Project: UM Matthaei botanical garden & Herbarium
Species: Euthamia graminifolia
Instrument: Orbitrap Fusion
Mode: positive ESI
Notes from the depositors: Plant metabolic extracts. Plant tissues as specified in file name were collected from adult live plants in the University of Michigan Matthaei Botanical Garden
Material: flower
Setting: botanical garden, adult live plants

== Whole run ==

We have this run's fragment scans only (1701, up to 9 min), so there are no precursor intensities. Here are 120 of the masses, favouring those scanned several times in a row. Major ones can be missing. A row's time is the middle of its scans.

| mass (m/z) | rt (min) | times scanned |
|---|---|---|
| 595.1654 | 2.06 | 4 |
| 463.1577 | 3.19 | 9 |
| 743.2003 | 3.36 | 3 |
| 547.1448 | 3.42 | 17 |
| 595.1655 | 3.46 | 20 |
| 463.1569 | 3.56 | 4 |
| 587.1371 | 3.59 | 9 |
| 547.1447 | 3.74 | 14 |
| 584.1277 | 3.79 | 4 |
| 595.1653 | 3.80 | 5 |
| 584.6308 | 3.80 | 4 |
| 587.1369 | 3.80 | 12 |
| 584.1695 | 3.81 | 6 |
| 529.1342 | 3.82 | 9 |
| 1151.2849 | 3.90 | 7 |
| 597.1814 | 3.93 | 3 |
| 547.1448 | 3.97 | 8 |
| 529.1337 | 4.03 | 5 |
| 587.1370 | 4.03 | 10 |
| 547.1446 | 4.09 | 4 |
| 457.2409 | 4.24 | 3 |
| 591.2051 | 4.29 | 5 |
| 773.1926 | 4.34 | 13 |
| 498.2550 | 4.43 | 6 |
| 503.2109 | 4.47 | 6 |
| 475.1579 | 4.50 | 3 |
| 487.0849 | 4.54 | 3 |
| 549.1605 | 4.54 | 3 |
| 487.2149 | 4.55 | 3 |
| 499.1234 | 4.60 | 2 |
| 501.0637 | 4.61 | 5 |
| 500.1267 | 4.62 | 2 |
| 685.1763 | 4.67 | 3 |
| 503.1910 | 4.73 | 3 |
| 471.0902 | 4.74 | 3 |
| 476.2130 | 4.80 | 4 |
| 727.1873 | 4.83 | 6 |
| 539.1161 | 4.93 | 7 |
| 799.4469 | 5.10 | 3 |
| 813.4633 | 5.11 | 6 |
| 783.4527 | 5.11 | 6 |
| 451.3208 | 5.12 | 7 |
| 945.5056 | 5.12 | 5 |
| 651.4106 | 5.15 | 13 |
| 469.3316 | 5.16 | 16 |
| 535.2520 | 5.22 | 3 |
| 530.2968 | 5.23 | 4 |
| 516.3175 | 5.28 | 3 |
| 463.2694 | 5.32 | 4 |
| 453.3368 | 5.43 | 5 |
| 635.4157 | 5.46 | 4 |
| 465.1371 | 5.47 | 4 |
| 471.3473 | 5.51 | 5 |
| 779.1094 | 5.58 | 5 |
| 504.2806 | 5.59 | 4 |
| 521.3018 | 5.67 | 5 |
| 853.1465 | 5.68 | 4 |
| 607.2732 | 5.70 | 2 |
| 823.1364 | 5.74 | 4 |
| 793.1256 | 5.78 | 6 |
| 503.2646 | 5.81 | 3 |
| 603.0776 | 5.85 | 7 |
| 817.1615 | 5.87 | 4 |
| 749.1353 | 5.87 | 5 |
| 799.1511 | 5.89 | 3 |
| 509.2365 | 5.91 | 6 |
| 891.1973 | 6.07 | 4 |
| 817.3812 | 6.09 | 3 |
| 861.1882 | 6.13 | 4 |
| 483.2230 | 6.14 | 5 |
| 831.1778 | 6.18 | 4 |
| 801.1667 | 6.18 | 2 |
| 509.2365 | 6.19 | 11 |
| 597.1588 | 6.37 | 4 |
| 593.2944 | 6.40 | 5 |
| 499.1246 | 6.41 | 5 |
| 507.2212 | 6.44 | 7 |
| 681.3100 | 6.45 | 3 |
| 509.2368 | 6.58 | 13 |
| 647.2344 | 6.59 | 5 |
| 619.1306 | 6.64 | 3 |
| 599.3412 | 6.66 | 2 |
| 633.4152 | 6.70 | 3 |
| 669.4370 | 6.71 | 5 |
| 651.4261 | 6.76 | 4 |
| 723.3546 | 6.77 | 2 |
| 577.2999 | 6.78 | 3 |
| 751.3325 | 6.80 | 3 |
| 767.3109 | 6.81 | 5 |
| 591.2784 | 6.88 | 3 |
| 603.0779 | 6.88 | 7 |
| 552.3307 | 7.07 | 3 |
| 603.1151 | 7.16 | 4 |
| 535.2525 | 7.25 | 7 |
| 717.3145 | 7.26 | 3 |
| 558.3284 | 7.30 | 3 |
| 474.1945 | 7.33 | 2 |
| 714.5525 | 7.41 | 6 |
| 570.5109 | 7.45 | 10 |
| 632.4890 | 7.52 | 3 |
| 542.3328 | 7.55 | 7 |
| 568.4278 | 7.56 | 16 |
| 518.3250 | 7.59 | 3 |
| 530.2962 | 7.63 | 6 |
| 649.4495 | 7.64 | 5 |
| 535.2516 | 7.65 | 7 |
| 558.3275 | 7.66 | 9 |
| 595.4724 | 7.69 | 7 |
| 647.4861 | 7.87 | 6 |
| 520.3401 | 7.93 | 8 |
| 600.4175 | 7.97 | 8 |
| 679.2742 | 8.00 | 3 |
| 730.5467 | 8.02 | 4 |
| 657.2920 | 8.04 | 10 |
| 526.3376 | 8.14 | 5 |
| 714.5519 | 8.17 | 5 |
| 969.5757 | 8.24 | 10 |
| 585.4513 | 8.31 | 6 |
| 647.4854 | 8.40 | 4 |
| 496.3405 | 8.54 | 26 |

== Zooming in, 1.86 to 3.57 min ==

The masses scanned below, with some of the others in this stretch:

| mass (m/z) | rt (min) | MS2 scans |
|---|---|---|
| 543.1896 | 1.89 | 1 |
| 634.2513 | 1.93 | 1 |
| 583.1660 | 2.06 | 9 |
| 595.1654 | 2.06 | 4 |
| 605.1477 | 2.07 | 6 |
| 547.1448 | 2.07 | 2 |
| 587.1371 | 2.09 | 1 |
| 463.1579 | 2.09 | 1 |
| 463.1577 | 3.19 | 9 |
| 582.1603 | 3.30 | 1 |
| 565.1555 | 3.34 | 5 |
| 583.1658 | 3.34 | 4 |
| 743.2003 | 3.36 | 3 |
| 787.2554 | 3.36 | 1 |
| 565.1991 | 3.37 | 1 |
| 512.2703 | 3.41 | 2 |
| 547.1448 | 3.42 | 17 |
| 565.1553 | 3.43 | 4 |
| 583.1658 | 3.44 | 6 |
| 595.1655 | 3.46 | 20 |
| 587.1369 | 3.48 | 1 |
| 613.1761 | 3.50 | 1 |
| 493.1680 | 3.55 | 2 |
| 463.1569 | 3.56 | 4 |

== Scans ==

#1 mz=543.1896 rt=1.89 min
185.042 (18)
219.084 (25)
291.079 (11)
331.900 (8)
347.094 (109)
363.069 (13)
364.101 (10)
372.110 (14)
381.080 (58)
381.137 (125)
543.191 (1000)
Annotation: Losses from the precursor: C6H10O5 to 381.137, C12H20O10 to 219.084.

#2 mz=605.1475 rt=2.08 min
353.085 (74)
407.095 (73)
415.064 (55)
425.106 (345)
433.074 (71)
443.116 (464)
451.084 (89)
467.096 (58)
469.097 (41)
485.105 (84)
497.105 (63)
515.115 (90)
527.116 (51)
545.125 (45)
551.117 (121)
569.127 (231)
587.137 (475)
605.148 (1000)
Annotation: [M+Na]+ of C26H30O15; a weak lead is O=C(CC(=O)c1c(O)c(C2OCC(O)C(O)C2O)c(O)c(C2OC(CO)C(O)C(O)C2O)c1O)c1ccc(O)cc1 or something close to it.
Annotated peaks: m/z 353.085 C14H18NaO9+; m/z 407.095 C17H20NaO10+ loss of C9H10O5; m/z 415.064 C18H16NaO10+ loss of C8H14O5; m/z 425.106 C17H22NaO11+ loss of C9H8O4; m/z 433.074 C18H18NaO11+ loss of C8H12O4; m/z 443.116 C17H24NaO12+ loss of C9H6O3; m/z 451.084 C18H20NaO12+ loss of C8H10O3; m/z 485.105 C22H22NaO11+ loss of C4H8O4; m/z 497.105 C23H22NaO11+ loss of C3H8O4; m/z 515.115 C23H24NaO12+ loss of C3H6O3; m/z 527.116 C24H24NaO12+ loss of C2H6O3; m/z 587.137 C26H28NaO14+ loss of H2O; m/z 605.148 C26H30NaO15+ (precursor)
Structure candidates for C26H30O15 [M+Na]+, most likely first: O=C(CC(=O)c1c(O)c(C2OCC(O)C(O)C2O)c(O)c(C2OC(CO)C(O)C(O)C2O)c1O)c1ccc(O)cc1 37%; none of these 63%

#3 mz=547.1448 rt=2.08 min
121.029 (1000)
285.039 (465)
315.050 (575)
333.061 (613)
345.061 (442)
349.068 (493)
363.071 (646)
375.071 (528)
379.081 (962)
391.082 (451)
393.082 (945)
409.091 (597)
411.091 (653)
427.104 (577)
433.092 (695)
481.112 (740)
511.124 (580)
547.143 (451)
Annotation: [M+H-H2O]+ of C26H28O14; a weak lead is Schaftoside, O=c1cc(-c2ccc(O)cc2)oc2c(C3OCC(O)C(O)C3O)c(O)c(C3OC(CO)C(O)C(O)C3O)c(O)c12 or something close to it.
Annotated peaks: m/z 121.029 C7H5O2+; m/z 285.039 C15H9O6+; m/z 315.050 C16H11O7+; m/z 333.061 C16H13O8+; m/z 345.061 C17H13O8+; m/z 363.071 C17H15O9+ loss of C9H12O4; m/z 375.071 C18H15O9+ loss of C8H12O4; m/z 379.081 C21H15O7+ loss of C5H12O6; m/z 393.082 C18H17O10+ loss of C8H10O3; m/z 409.091 C22H17O8+ loss of C4H10O5; m/z 411.091 C18H19O11+ loss of C8H8O2; m/z 427.104 C22H19O9+ loss of C4H8O4; m/z 433.092 C24H17O8+; m/z 511.124 C26H23O11+ loss of 2 H2O; m/z 547.143 C26H27O13+ (precursor)
Structure candidates for C26H28O14 [M+H-H2O]+, most likely first: Schaftoside, O=c1cc(-c2ccc(O)cc2)oc2c(C3OCC(O)C(O)C3O)c(O)c(C3OC(CO)C(O)C(O)C3O)c(O)c12 13%; Isoschaftoside, O=c1cc(-c2ccc(O)cc2)oc2c(C3OC(CO)C(O)C(O)C3O)c(O)c(C3OCC(O)C(O)C3O)c(O)c12 7%; none of these 80%

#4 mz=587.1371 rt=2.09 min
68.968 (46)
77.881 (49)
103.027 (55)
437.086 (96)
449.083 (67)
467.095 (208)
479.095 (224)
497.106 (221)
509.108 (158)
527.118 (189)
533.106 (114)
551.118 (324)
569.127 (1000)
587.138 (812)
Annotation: [M+Na]+ of C26H28O14; best candidate, uncertain: Schaftoside, O=c1cc(-c2ccc(O)cc2)oc2c(C3OCC(O)C(O)C3O)c(O)c(C3OC(CO)C(O)C(O)C3O)c(O)c12. Class: Flavonoids.
Annotated peaks: m/z 449.083 C22H18NaO9+ loss of C4H10O5; m/z 467.095 C22H20NaO10+ loss of C4H8O4; m/z 479.095 C23H20NaO10+ loss of C3H8O4; m/z 497.106 C23H22NaO11+ loss of C3H6O3; m/z 509.108 C26H21O11+; m/z 569.127 C26H26NaO13+ loss of H2O; m/z 587.138 C26H28NaO14+ (precursor)
Structure candidates for C26H28O14 [M+Na]+, most likely first: Schaftoside, O=c1cc(-c2ccc(O)cc2)oc2c(C3OCC(O)C(O)C3O)c(O)c(C3OC(CO)C(O)C(O)C3O)c(O)c12 62%; Isoschaftoside, O=c1cc(-c2ccc(O)cc2)oc2c(C3OC(CO)C(O)C(O)C3O)c(O)c(C3OCC(O)C(O)C3O)c(O)c12 11%; COc1ccc(-c2cc(=O)c3c(O)c(C4OCC(O)C(O)C4O)c(O)c(C4OCC(O)C(O)C4O)c3o2)cc1O 3%; none of these 24%

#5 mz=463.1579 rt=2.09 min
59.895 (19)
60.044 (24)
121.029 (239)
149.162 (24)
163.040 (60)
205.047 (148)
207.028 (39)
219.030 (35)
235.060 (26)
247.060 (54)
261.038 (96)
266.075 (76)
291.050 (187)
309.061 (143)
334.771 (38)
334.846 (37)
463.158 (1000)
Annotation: [M+Na]+ of C21H28O10; best candidate, uncertain: COc1cc(C(O)C(CO)Oc2c(OC)cc(C(O)C(O)CO)cc2OC)ccc1O.
Annotated peaks: m/z 121.029 C7H5O2+; m/z 163.040 C9H7O3+; m/z 205.047 C9H10NaO4+; m/z 219.030 C11H7O5+; m/z 235.060 C12H11O5+; m/z 247.060 C13H11O5+; m/z 261.038 C11H10NaO6+; m/z 291.050 C14H11O7+; m/z 309.061 C14H13O8+ loss of C7H15NaO2; m/z 463.158 C21H28NaO10+ (precursor)
Structure candidates for C21H28O10 [M+Na]+, most likely first: COc1cc(C(O)C(CO)Oc2c(OC)cc(C(O)C(O)CO)cc2OC)ccc1O 51%; none of these 49%

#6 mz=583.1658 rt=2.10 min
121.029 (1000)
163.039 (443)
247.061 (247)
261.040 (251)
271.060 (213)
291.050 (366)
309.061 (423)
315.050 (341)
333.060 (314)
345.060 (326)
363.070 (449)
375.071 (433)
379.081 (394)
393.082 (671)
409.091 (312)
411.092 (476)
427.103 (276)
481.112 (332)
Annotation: C26H31O15+; most likely C26H30O15 as [M+H]+. No structure assigned.
Annotated peaks: m/z 121.029 C7H5O2+; m/z 163.039 C9H7O3+; m/z 247.061 C13H11O5+; m/z 261.040 C13H9O6+; m/z 271.060 C15H11O5+; m/z 291.050 C14H11O7+; m/z 309.061 C14H13O8+; m/z 315.050 C16H11O7+; m/z 333.060 C16H13O8+; m/z 345.060 C17H13O8+; m/z 363.070 C17H15O9+; m/z 375.071 C18H15O9+; m/z 393.082 C18H17O10+ loss of C8H14O5; m/z 411.092 C18H19O11+ loss of C8H12O4; m/z 481.112 C25H21O10+
Structure candidates for C26H30O15 [M+H]+, most likely first: O=C(CC(=O)c1c(O)c(C2OCC(O)C(O)C2O)c(O)c(C2OC(CO)C(O)C(O)C2O)c1O)c1ccc(O)cc1 13%; none of these 87%

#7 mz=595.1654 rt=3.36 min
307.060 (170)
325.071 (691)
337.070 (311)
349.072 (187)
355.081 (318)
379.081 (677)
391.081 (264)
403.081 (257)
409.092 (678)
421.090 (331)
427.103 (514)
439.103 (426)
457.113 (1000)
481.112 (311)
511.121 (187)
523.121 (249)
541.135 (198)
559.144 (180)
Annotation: C27H30O15, seen as [M+H]+. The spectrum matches Vicenin 2, O=c1cc(-c2ccc(O)cc2)oc2c(C3OC(CO)C(O)C(O)C3O)c(O)c(C3OC(CO)C(O)C(O)C3O)c(O)c12 (MSI level 2). (Phenylpropanoids and polyketides / Flavonoids).
Annotated peaks: m/z 307.060 C18H11O5+; m/z 325.071 C18H13O6+; m/z 337.070 C19H13O6+; m/z 355.081 C19H15O7+; m/z 427.103 C22H19O9+ loss of C5H12O6; m/z 457.113 C23H21O10+ loss of C4H10O5; m/z 481.112 C25H21O10+; m/z 541.135 C27H25O12+ loss of 3 H2O; m/z 559.144 C27H27O13+ loss of 2 H2O

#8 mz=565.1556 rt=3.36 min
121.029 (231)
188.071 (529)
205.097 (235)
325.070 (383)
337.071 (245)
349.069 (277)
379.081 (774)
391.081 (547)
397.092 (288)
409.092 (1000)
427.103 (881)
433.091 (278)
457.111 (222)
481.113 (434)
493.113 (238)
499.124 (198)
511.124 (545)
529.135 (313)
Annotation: [M+H]+ of Isoschaftoside (C26H28O14); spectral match. O=c1cc(-c2ccc(O)cc2)oc2c(C3OC(CO)C(O)C(O)C3O)c(O)c(C3OCC(O)C(O)C3O)c(O)c12 The spectrum does not separate it from Schaftoside (O=c1cc(-c2ccc(O)cc2)oc2c(C3OCC(O)C(O)C3O)c(O)c(C3OC(CO)C(O)C(O)C3O)c(O)c12). Belongs to Phenylpropanoids and polyketides / Flavonoids.
Annotated peaks: m/z 325.070 C18H13O6+; m/z 337.071 C19H13O6+; m/z 397.092 C21H17O8+ loss of C5H12O6; m/z 427.103 C22H19O9+ loss of C4H10O5; m/z 433.091 C24H17O8+; m/z 481.113 C25H21O10+; m/z 493.113 C26H21O10+; m/z 499.124 C25H23O11+; m/z 511.124 C26H23O11+ loss of 3 H2O; m/z 529.135 C26H25O12+ loss of 2 H2O

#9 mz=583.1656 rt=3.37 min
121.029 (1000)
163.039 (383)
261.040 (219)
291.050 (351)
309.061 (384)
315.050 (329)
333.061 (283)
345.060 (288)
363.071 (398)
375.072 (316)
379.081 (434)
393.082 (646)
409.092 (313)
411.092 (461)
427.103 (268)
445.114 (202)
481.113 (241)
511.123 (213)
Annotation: C26H31O15+; most likely C26H30O15 as [M+H]+. No structure assigned.
Annotated peaks: m/z 121.029 C7H5O2+; m/z 163.039 C9H7O3+; m/z 261.040 C13H9O6+; m/z 291.050 C14H11O7+; m/z 309.061 C14H13O8+; m/z 315.050 C16H11O7+; m/z 333.061 C16H13O8+; m/z 345.060 C17H13O8+; m/z 363.071 C17H15O9+; m/z 375.072 C18H15O9+; m/z 393.082 C18H17O10+ loss of C8H14O5; m/z 411.092 C18H19O11+ loss of C8H12O4; m/z 445.114 C22H21O10+ loss of C4H10O5; m/z 481.113 C25H21O10+; m/z 511.123 C26H23O11+
Structure candidates for C26H30O15 [M+H]+, most likely first: O=C(CC(=O)c1c(O)c(C2OCC(O)C(O)C2O)c(O)c(C2OC(CO)C(O)C(O)C2O)c1O)c1ccc(O)cc1 13%; none of these 87%

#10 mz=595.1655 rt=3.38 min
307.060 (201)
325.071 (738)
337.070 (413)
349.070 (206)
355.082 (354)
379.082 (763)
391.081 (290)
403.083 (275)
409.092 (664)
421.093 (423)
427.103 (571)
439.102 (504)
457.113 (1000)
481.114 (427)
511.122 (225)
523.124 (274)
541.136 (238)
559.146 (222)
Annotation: Neutral formula C27H30O15 ([M+H]+); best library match Vicenin 2, SMILES O=c1cc(-c2ccc(O)cc2)oc2c(C3OC(CO)C(O)C(O)C3O)c(O)c(C3OC(CO)C(O)C(O)C3O)c(O)c12. Compound class: Flavonoids.
Annotated peaks: m/z 307.060 C18H11O5+; m/z 325.071 C18H13O6+; m/z 337.070 C19H13O6+; m/z 355.082 C19H15O7+; m/z 427.103 C22H19O9+ loss of C5H12O6; m/z 457.113 C23H21O10+ loss of C4H10O5; m/z 481.114 C25H21O10+; m/z 511.122 C26H23O11+; m/z 523.124 C27H23O11+; m/z 541.136 C27H25O12+ loss of 3 H2O; m/z 559.146 C27H27O13+ loss of 2 H2O

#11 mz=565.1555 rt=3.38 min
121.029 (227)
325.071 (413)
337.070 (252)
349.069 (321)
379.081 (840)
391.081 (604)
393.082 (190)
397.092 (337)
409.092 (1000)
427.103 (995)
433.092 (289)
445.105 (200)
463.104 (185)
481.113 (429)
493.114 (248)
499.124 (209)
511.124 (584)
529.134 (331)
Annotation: Neutral formula C26H28O14 ([M+H]+); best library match Isoschaftoside, SMILES O=c1cc(-c2ccc(O)cc2)oc2c(C3OC(CO)C(O)C(O)C3O)c(O)c(C3OCC(O)C(O)C3O)c(O)c12. Alternative with the same formula: Schaftoside (O=c1cc(-c2ccc(O)cc2)oc2c(C3OCC(O)C(O)C3O)c(O)c(C3OC(CO)C(O)C(O)C3O)c(O)c12). Belongs to Phenylpropanoids and polyketides / Flavonoids.
Annotated peaks: m/z 325.071 C18H13O6+; m/z 337.070 C19H13O6+; m/z 397.092 C21H17O8+ loss of C5H12O6; m/z 427.103 C22H19O9+ loss of C4H10O5; m/z 433.092 C24H17O8+; m/z 463.104 C25H19O9+; m/z 481.113 C25H21O10+; m/z 493.114 C26H21O10+; m/z 499.124 C25H23O11+; m/z 511.124 C26H23O11+ loss of 3 H2O; m/z 529.134 C26H25O12+ loss of 2 H2O

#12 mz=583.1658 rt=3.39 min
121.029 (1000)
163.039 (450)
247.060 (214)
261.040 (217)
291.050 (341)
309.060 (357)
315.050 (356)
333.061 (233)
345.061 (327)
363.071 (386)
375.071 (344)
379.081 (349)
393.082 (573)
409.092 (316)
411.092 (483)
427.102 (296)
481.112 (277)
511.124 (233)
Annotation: C26H31O15+; most likely C26H30O15 as [M+H]+. No structure assigned.
Annotated peaks: m/z 121.029 C7H5O2+; m/z 163.039 C9H7O3+; m/z 247.060 C13H11O5+; m/z 261.040 C13H9O6+; m/z 291.050 C14H11O7+; m/z 309.060 C14H13O8+; m/z 315.050 C16H11O7+; m/z 333.061 C16H13O8+; m/z 345.061 C17H13O8+; m/z 363.071 C17H15O9+; m/z 375.071 C18H15O9+; m/z 393.082 C18H17O10+ loss of C8H14O5; m/z 411.092 C18H19O11+ loss of C8H12O4; m/z 481.112 C25H21O10+; m/z 511.124 C26H23O11+
Structure candidates for C26H30O15 [M+H]+, most likely first: O=C(CC(=O)c1c(O)c(C2OCC(O)C(O)C2O)c(O)c(C2OC(CO)C(O)C(O)C2O)c1O)c1ccc(O)cc1 13%; none of these 87%

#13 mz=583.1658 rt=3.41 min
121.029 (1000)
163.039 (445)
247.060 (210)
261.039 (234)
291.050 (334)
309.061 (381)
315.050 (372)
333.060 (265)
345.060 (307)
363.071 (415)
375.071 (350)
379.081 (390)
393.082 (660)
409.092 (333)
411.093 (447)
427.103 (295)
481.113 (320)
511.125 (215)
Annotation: C26H31O15+; most likely C26H30O15 as [M+H]+. No structure assigned.
Annotated peaks: m/z 121.029 C7H5O2+; m/z 163.039 C9H7O3+; m/z 247.060 C13H11O5+; m/z 261.039 C13H9O6+; m/z 291.050 C14H11O7+; m/z 309.061 C14H13O8+; m/z 315.050 C16H11O7+; m/z 333.060 C16H13O8+; m/z 345.060 C17H13O8+; m/z 363.071 C17H15O9+; m/z 375.071 C18H15O9+; m/z 393.082 C18H17O10+ loss of C8H14O5; m/z 411.093 C18H19O11+ loss of C8H12O4; m/z 481.113 C25H21O10+; m/z 511.125 C26H23O11+
Structure candidates for C26H30O15 [M+H]+, most likely first: O=C(CC(=O)c1c(O)c(C2OCC(O)C(O)C2O)c(O)c(C2OC(CO)C(O)C(O)C2O)c1O)c1ccc(O)cc1 13%; none of these 87%

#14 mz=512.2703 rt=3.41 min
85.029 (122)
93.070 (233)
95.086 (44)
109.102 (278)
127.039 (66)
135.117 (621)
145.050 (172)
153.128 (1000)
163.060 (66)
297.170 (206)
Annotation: C22H42NO12+; most likely C22H38O12 as [M+NH4]+. No structure assigned. Class: Prenol lipids.
Annotated peaks: m/z 85.029 C4H5O2+; m/z 93.070 C7H9+; m/z 95.086 C7H11+; m/z 109.102 C8H13+; m/z 127.039 C6H7O3+; m/z 135.117 C10H15+; m/z 145.050 C6H9O4+; m/z 153.128 C10H17O+; m/z 163.060 C6H11O5+

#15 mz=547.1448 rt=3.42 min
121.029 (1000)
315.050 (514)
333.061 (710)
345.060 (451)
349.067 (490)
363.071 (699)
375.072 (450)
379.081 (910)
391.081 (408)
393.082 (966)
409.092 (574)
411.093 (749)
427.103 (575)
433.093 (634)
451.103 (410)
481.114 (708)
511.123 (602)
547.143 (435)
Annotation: Ion formula C26H27O13+; adduct and structure open.
Annotated peaks: m/z 121.029 C7H5O2+; m/z 315.050 C16H11O7+; m/z 333.061 C16H13O8+; m/z 345.060 C17H13O8+; m/z 363.071 C17H15O9+ loss of C9H12O4; m/z 375.072 C18H15O9+ loss of C8H12O4; m/z 379.081 C21H15O7+ loss of C5H12O6; m/z 393.082 C18H17O10+ loss of C8H10O3; m/z 409.092 C22H17O8+ loss of C4H10O5; m/z 411.093 C18H19O11+ loss of C8H8O2; m/z 427.103 C22H19O9+ loss of C4H8O4; m/z 433.093 C24H17O8+; m/z 451.103 C24H19O9+; m/z 481.114 C25H21O10+; m/z 511.123 C26H23O11+ loss of 2 H2O; m/z 547.143 C26H27O13+ (precursor)

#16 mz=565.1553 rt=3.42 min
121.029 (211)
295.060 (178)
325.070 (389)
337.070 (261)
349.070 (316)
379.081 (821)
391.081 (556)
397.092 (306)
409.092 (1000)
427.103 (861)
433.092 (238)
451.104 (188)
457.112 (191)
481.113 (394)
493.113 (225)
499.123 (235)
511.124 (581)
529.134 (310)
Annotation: Neutral formula C26H28O14 ([M+H]+); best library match Isoschaftoside, SMILES O=c1cc(-c2ccc(O)cc2)oc2c(C3OC(CO)C(O)C(O)C3O)c(O)c(C3OCC(O)C(O)C3O)c(O)c12. Ambiguous: Schaftoside (O=c1cc(-c2ccc(O)cc2)oc2c(C3OCC(O)C(O)C3O)c(O)c(C3OC(CO)C(O)C(O)C3O)c(O)c12) fits too. Compound class: Phenylpropanoids and polyketides / Flavonoids.
Annotated peaks: m/z 295.060 C17H11O5+; m/z 325.070 C18H13O6+; m/z 337.070 C19H13O6+; m/z 397.092 C21H17O8+ loss of C5H12O6; m/z 427.103 C22H19O9+ loss of C4H10O5; m/z 433.092 C24H17O8+; m/z 451.104 C24H19O9+; m/z 457.112 C23H21O10+ loss of C3H8O4; m/z 481.113 C25H21O10+; m/z 493.113 C26H21O10+; m/z 499.123 C25H23O11+; m/z 511.124 C26H23O11+ loss of 3 H2O; m/z 529.134 C26H25O12+ loss of 2 H2O

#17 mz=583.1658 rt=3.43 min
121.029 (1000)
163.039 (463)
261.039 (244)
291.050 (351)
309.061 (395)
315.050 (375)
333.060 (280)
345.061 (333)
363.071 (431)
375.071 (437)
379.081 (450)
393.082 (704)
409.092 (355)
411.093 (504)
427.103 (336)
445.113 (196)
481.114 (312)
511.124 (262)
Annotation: C26H31O15+; most likely C26H30O15 as [M+H]+. No structure assigned.
Annotated peaks: m/z 121.029 C7H5O2+; m/z 163.039 C9H7O3+; m/z 261.039 C13H9O6+; m/z 291.050 C14H11O7+; m/z 309.061 C14H13O8+; m/z 315.050 C16H11O7+; m/z 333.060 C16H13O8+; m/z 345.061 C17H13O8+; m/z 363.071 C17H15O9+; m/z 375.071 C18H15O9+; m/z 393.082 C18H17O10+ loss of C8H14O5; m/z 411.093 C18H19O11+ loss of C8H12O4; m/z 445.113 C22H21O10+ loss of C4H10O5; m/z 481.114 C25H21O10+; m/z 511.124 C26H23O11+
Structure candidates for C26H30O15 [M+H]+, most likely first: O=C(CC(=O)c1c(O)c(C2OCC(O)C(O)C2O)c(O)c(C2OC(CO)C(O)C(O)C2O)c1O)c1ccc(O)cc1 13%; none of these 87%

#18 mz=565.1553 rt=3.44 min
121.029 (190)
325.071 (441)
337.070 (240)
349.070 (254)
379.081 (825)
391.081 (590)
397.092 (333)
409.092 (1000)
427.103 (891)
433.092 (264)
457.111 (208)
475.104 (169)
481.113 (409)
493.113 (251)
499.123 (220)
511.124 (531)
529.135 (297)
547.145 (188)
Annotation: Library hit: Isoschaftoside; C26H28O14; [M+H]+; O=c1cc(-c2ccc(O)cc2)oc2c(C3OC(CO)C(O)C(O)C3O)c(O)c(C3OCC(O)C(O)C3O)c(O)c12. Alternative with the same formula: Schaftoside (O=c1cc(-c2ccc(O)cc2)oc2c(C3OCC(O)C(O)C3O)c(O)c(C3OC(CO)C(O)C(O)C3O)c(O)c12). (Phenylpropanoids and polyketides > Flavonoids).
Annotated peaks: m/z 325.071 C18H13O6+; m/z 337.070 C19H13O6+; m/z 397.092 C21H17O8+ loss of C5H12O6; m/z 427.103 C22H19O9+ loss of C4H10O5; m/z 433.092 C24H17O8+; m/z 475.104 C26H19O9+; m/z 481.113 C25H21O10+; m/z 493.113 C26H21O10+; m/z 499.123 C25H23O11+; m/z 511.124 C26H23O11+ loss of 3 H2O; m/z 529.135 C26H25O12+ loss of 2 H2O

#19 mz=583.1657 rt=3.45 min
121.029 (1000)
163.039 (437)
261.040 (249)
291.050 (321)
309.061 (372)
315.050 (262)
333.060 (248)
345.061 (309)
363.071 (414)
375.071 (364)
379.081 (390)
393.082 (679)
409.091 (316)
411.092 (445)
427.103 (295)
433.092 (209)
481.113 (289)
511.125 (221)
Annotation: C26H31O15+; most likely C26H30O15 as [M+H]+. No structure assigned.
Annotated peaks: m/z 121.029 C7H5O2+; m/z 163.039 C9H7O3+; m/z 261.040 C13H9O6+; m/z 291.050 C14H11O7+; m/z 309.061 C14H13O8+; m/z 315.050 C16H11O7+; m/z 333.060 C16H13O8+; m/z 345.061 C17H13O8+; m/z 363.071 C17H15O9+; m/z 375.071 C18H15O9+; m/z 393.082 C18H17O10+ loss of C8H14O5; m/z 411.092 C18H19O11+ loss of C8H12O4; m/z 433.092 C24H17O8+; m/z 481.113 C25H21O10+; m/z 511.125 C26H23O11+
Structure candidates for C26H30O15 [M+H]+, most likely first: O=C(CC(=O)c1c(O)c(C2OCC(O)C(O)C2O)c(O)c(C2OC(CO)C(O)C(O)C2O)c1O)c1ccc(O)cc1 13%; none of these 87%

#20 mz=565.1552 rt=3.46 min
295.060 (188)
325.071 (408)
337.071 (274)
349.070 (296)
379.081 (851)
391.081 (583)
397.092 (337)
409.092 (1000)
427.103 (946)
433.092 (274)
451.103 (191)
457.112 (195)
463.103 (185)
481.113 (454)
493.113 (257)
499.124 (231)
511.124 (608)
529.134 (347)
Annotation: Level 2: Isoschaftoside | C26H28O14 | [M+H]+ | c1(-c2cc(=O)c3c(O)c(C4OCC(O)C(O)C4O)c(O)c(C4OC(CO)C(O)C(O)C4O)c3o2)ccc(O)cc1 The spectrum does not separate it from Schaftoside (O=c1cc(-c2ccc(O)cc2)oc2c(C3OCC(O)C(O)C3O)c(O)c(C3OC(CO)C(O)C(O)C3O)c(O)c12). Class: Flavonoids.
Annotated peaks: m/z 295.060 C17H11O5+; m/z 325.071 C18H13O6+; m/z 337.071 C19H13O6+; m/z 397.092 C21H17O8+ loss of C5H12O6; m/z 427.103 C22H19O9+ loss of C4H10O5; m/z 433.092 C24H17O8+; m/z 451.103 C24H19O9+; m/z 457.112 C23H21O10+ loss of C3H8O4; m/z 463.103 C25H19O9+; m/z 481.113 C25H21O10+; m/z 493.113 C26H21O10+; m/z 499.124 C25H23O11+; m/z 511.124 C26H23O11+ loss of 3 H2O; m/z 529.134 C26H25O12+ loss of 2 H2O

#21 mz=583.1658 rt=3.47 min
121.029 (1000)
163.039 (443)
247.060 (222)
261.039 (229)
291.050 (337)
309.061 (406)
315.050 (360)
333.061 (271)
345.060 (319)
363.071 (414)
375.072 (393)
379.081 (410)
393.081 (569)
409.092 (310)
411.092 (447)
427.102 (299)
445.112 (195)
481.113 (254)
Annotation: C26H31O15+; most likely C26H30O15 as [M+H]+. No structure assigned.
Annotated peaks: m/z 121.029 C7H5O2+; m/z 163.039 C9H7O3+; m/z 247.060 C13H11O5+; m/z 261.039 C13H9O6+; m/z 291.050 C14H11O7+; m/z 309.061 C14H13O8+; m/z 315.050 C16H11O7+; m/z 333.061 C16H13O8+; m/z 345.060 C17H13O8+; m/z 363.071 C17H15O9+; m/z 375.072 C18H15O9+; m/z 393.081 C18H17O10+ loss of C8H14O5; m/z 411.092 C18H19O11+ loss of C8H12O4; m/z 445.112 C22H21O10+ loss of C4H10O5; m/z 481.113 C25H21O10+
Structure candidates for C26H30O15 [M+H]+, most likely first: O=C(CC(=O)c1c(O)c(C2OCC(O)C(O)C2O)c(O)c(C2OC(CO)C(O)C(O)C2O)c1O)c1ccc(O)cc1 13%; none of these 87%

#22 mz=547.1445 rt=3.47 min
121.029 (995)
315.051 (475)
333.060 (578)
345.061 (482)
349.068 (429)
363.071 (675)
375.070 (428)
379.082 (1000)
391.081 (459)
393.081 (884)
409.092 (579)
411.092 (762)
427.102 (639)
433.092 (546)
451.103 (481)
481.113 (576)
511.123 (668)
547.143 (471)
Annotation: Ion formula C26H27O13+; adduct and structure open.
Annotated peaks: m/z 121.029 C7H5O2+; m/z 315.051 C16H11O7+; m/z 333.060 C16H13O8+; m/z 345.061 C17H13O8+; m/z 363.071 C17H15O9+ loss of C9H12O4; m/z 375.070 C18H15O9+ loss of C8H12O4; m/z 379.082 C21H15O7+ loss of C5H12O6; m/z 393.081 C18H17O10+ loss of C8H10O3; m/z 409.092 C22H17O8+ loss of C4H10O5; m/z 411.092 C18H19O11+ loss of C8H8O2; m/z 427.102 C22H19O9+ loss of C4H8O4; m/z 433.092 C24H17O8+; m/z 451.103 C24H19O9+; m/z 481.113 C25H21O10+; m/z 511.123 C26H23O11+ loss of 2 H2O; m/z 547.143 C26H27O13+ (precursor)

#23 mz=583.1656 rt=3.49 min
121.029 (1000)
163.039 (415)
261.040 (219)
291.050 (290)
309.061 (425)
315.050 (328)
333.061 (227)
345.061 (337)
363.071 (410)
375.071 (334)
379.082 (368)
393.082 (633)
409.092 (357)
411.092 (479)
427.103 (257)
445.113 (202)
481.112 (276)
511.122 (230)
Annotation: C26H31O15+; most likely C26H30O15 as [M+H]+. No structure assigned.
Annotated peaks: m/z 121.029 C7H5O2+; m/z 163.039 C9H7O3+; m/z 261.040 C13H9O6+; m/z 291.050 C14H11O7+; m/z 309.061 C14H13O8+; m/z 315.050 C16H11O7+; m/z 333.061 C16H13O8+; m/z 345.061 C17H13O8+; m/z 363.071 C17H15O9+; m/z 375.071 C18H15O9+; m/z 393.082 C18H17O10+ loss of C8H14O5; m/z 411.092 C18H19O11+ loss of C8H12O4; m/z 445.113 C22H21O10+ loss of C4H10O5; m/z 481.112 C25H21O10+; m/z 511.122 C26H23O11+
Structure candidates for C26H30O15 [M+H]+, most likely first: O=C(CC(=O)c1c(O)c(C2OCC(O)C(O)C2O)c(O)c(C2OC(CO)C(O)C(O)C2O)c1O)c1ccc(O)cc1 13%; none of these 87%

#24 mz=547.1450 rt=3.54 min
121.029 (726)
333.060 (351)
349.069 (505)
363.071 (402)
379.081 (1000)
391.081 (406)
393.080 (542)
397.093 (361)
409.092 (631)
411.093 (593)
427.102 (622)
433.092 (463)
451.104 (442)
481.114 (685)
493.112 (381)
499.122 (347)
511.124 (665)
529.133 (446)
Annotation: [M+H-H2O]+ of C26H28O14; a weak lead is Schaftoside, O=c1cc(-c2ccc(O)cc2)oc2c(C3OCC(O)C(O)C3O)c(O)c(C3OC(CO)C(O)C(O)C3O)c(O)c12 or something close to it.
Annotated peaks: m/z 121.029 C7H5O2+; m/z 333.060 C16H13O8+; m/z 363.071 C17H15O9+ loss of C9H12O4; m/z 379.081 C21H15O7+ loss of C5H12O6; m/z 397.093 C21H17O8+ loss of C5H10O5; m/z 409.092 C22H17O8+ loss of C4H10O5; m/z 411.093 C18H19O11+ loss of C8H8O2; m/z 427.102 C22H19O9+ loss of C4H8O4; m/z 433.092 C24H17O8+; m/z 451.104 C24H19O9+; m/z 481.114 C25H21O10+; m/z 493.112 C26H21O10+ loss of 3 H2O; m/z 499.122 C25H23O11+ loss of CH4O2; m/z 511.124 C26H23O11+ loss of 2 H2O; m/z 529.133 C26H25O12+ loss of H2O
Structure candidates for C26H28O14 [M+H-H2O]+, most likely first: Schaftoside, O=c1cc(-c2ccc(O)cc2)oc2c(C3OCC(O)C(O)C3O)c(O)c(C3OC(CO)C(O)C(O)C3O)c(O)c12 13%; Isoschaftoside, O=c1cc(-c2ccc(O)cc2)oc2c(C3OC(CO)C(O)C(O)C3O)c(O)c(C3OCC(O)C(O)C3O)c(O)c12 7%; none of these 80%

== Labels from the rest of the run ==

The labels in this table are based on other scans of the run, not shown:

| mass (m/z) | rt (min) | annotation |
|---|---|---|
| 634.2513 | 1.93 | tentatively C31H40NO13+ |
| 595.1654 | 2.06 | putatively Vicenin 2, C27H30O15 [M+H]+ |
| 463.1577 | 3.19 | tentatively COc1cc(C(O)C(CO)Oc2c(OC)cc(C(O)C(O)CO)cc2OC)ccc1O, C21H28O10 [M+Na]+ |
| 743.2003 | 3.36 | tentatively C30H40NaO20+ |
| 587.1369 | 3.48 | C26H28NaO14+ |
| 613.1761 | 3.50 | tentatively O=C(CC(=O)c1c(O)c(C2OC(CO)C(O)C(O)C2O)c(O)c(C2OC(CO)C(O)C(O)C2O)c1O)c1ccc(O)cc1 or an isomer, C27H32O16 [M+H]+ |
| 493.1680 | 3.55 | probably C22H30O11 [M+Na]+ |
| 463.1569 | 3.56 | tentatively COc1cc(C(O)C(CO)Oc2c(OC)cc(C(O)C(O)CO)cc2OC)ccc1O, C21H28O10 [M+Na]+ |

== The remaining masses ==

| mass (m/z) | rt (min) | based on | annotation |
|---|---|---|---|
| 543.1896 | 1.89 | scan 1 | no label |
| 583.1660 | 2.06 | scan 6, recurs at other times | probably C26H30O15 [M+H]+ (perhaps background, or a peak's tail) |
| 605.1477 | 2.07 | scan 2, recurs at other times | tentatively O=C(CC(=O)c1c(O)c(C2OCC(O)C(O)C2O)c(O)c(C2OC(CO)C(O)C(O)C2O)c1O)c1ccc(O)cc1 or an isomer, C26H30O15 [M+Na]+ (perhaps background, or a peak's tail) |
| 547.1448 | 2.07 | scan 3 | tentatively Schaftoside or an isomer, C26H28O14 [M+H-H2O]+ |
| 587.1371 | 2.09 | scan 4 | tentatively Schaftoside, C26H28O14 [M+Na]+ |
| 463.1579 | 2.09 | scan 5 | tentatively COc1cc(C(O)C(CO)Oc2c(OC)cc(C(O)C(O)CO)cc2OC)ccc1O, C21H28O10 [M+Na]+ |
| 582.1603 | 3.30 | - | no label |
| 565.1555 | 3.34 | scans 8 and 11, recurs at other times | putatively Isoschaftoside or an isomer, C26H28O14 [M+H]+ (perhaps background, or a peak's tail) |
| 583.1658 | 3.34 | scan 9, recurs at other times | probably C26H30O15 [M+H]+ (perhaps background, or a peak's tail) |
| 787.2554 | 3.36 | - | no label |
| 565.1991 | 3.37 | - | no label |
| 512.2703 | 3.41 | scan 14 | probably C22H38O12 [M+NH4]+ |
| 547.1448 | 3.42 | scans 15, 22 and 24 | tentatively Schaftoside or an isomer, C26H28O14 [M+H-H2O]+ |
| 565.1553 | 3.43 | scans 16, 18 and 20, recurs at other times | putatively Isoschaftoside or an isomer, C26H28O14 [M+H]+ (perhaps background, or a peak's tail) |
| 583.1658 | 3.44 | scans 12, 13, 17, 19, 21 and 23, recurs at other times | probably C26H30O15 [M+H]+ (perhaps background, or a peak's tail) |
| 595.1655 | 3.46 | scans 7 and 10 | putatively Vicenin 2, C27H30O15 [M+H]+ |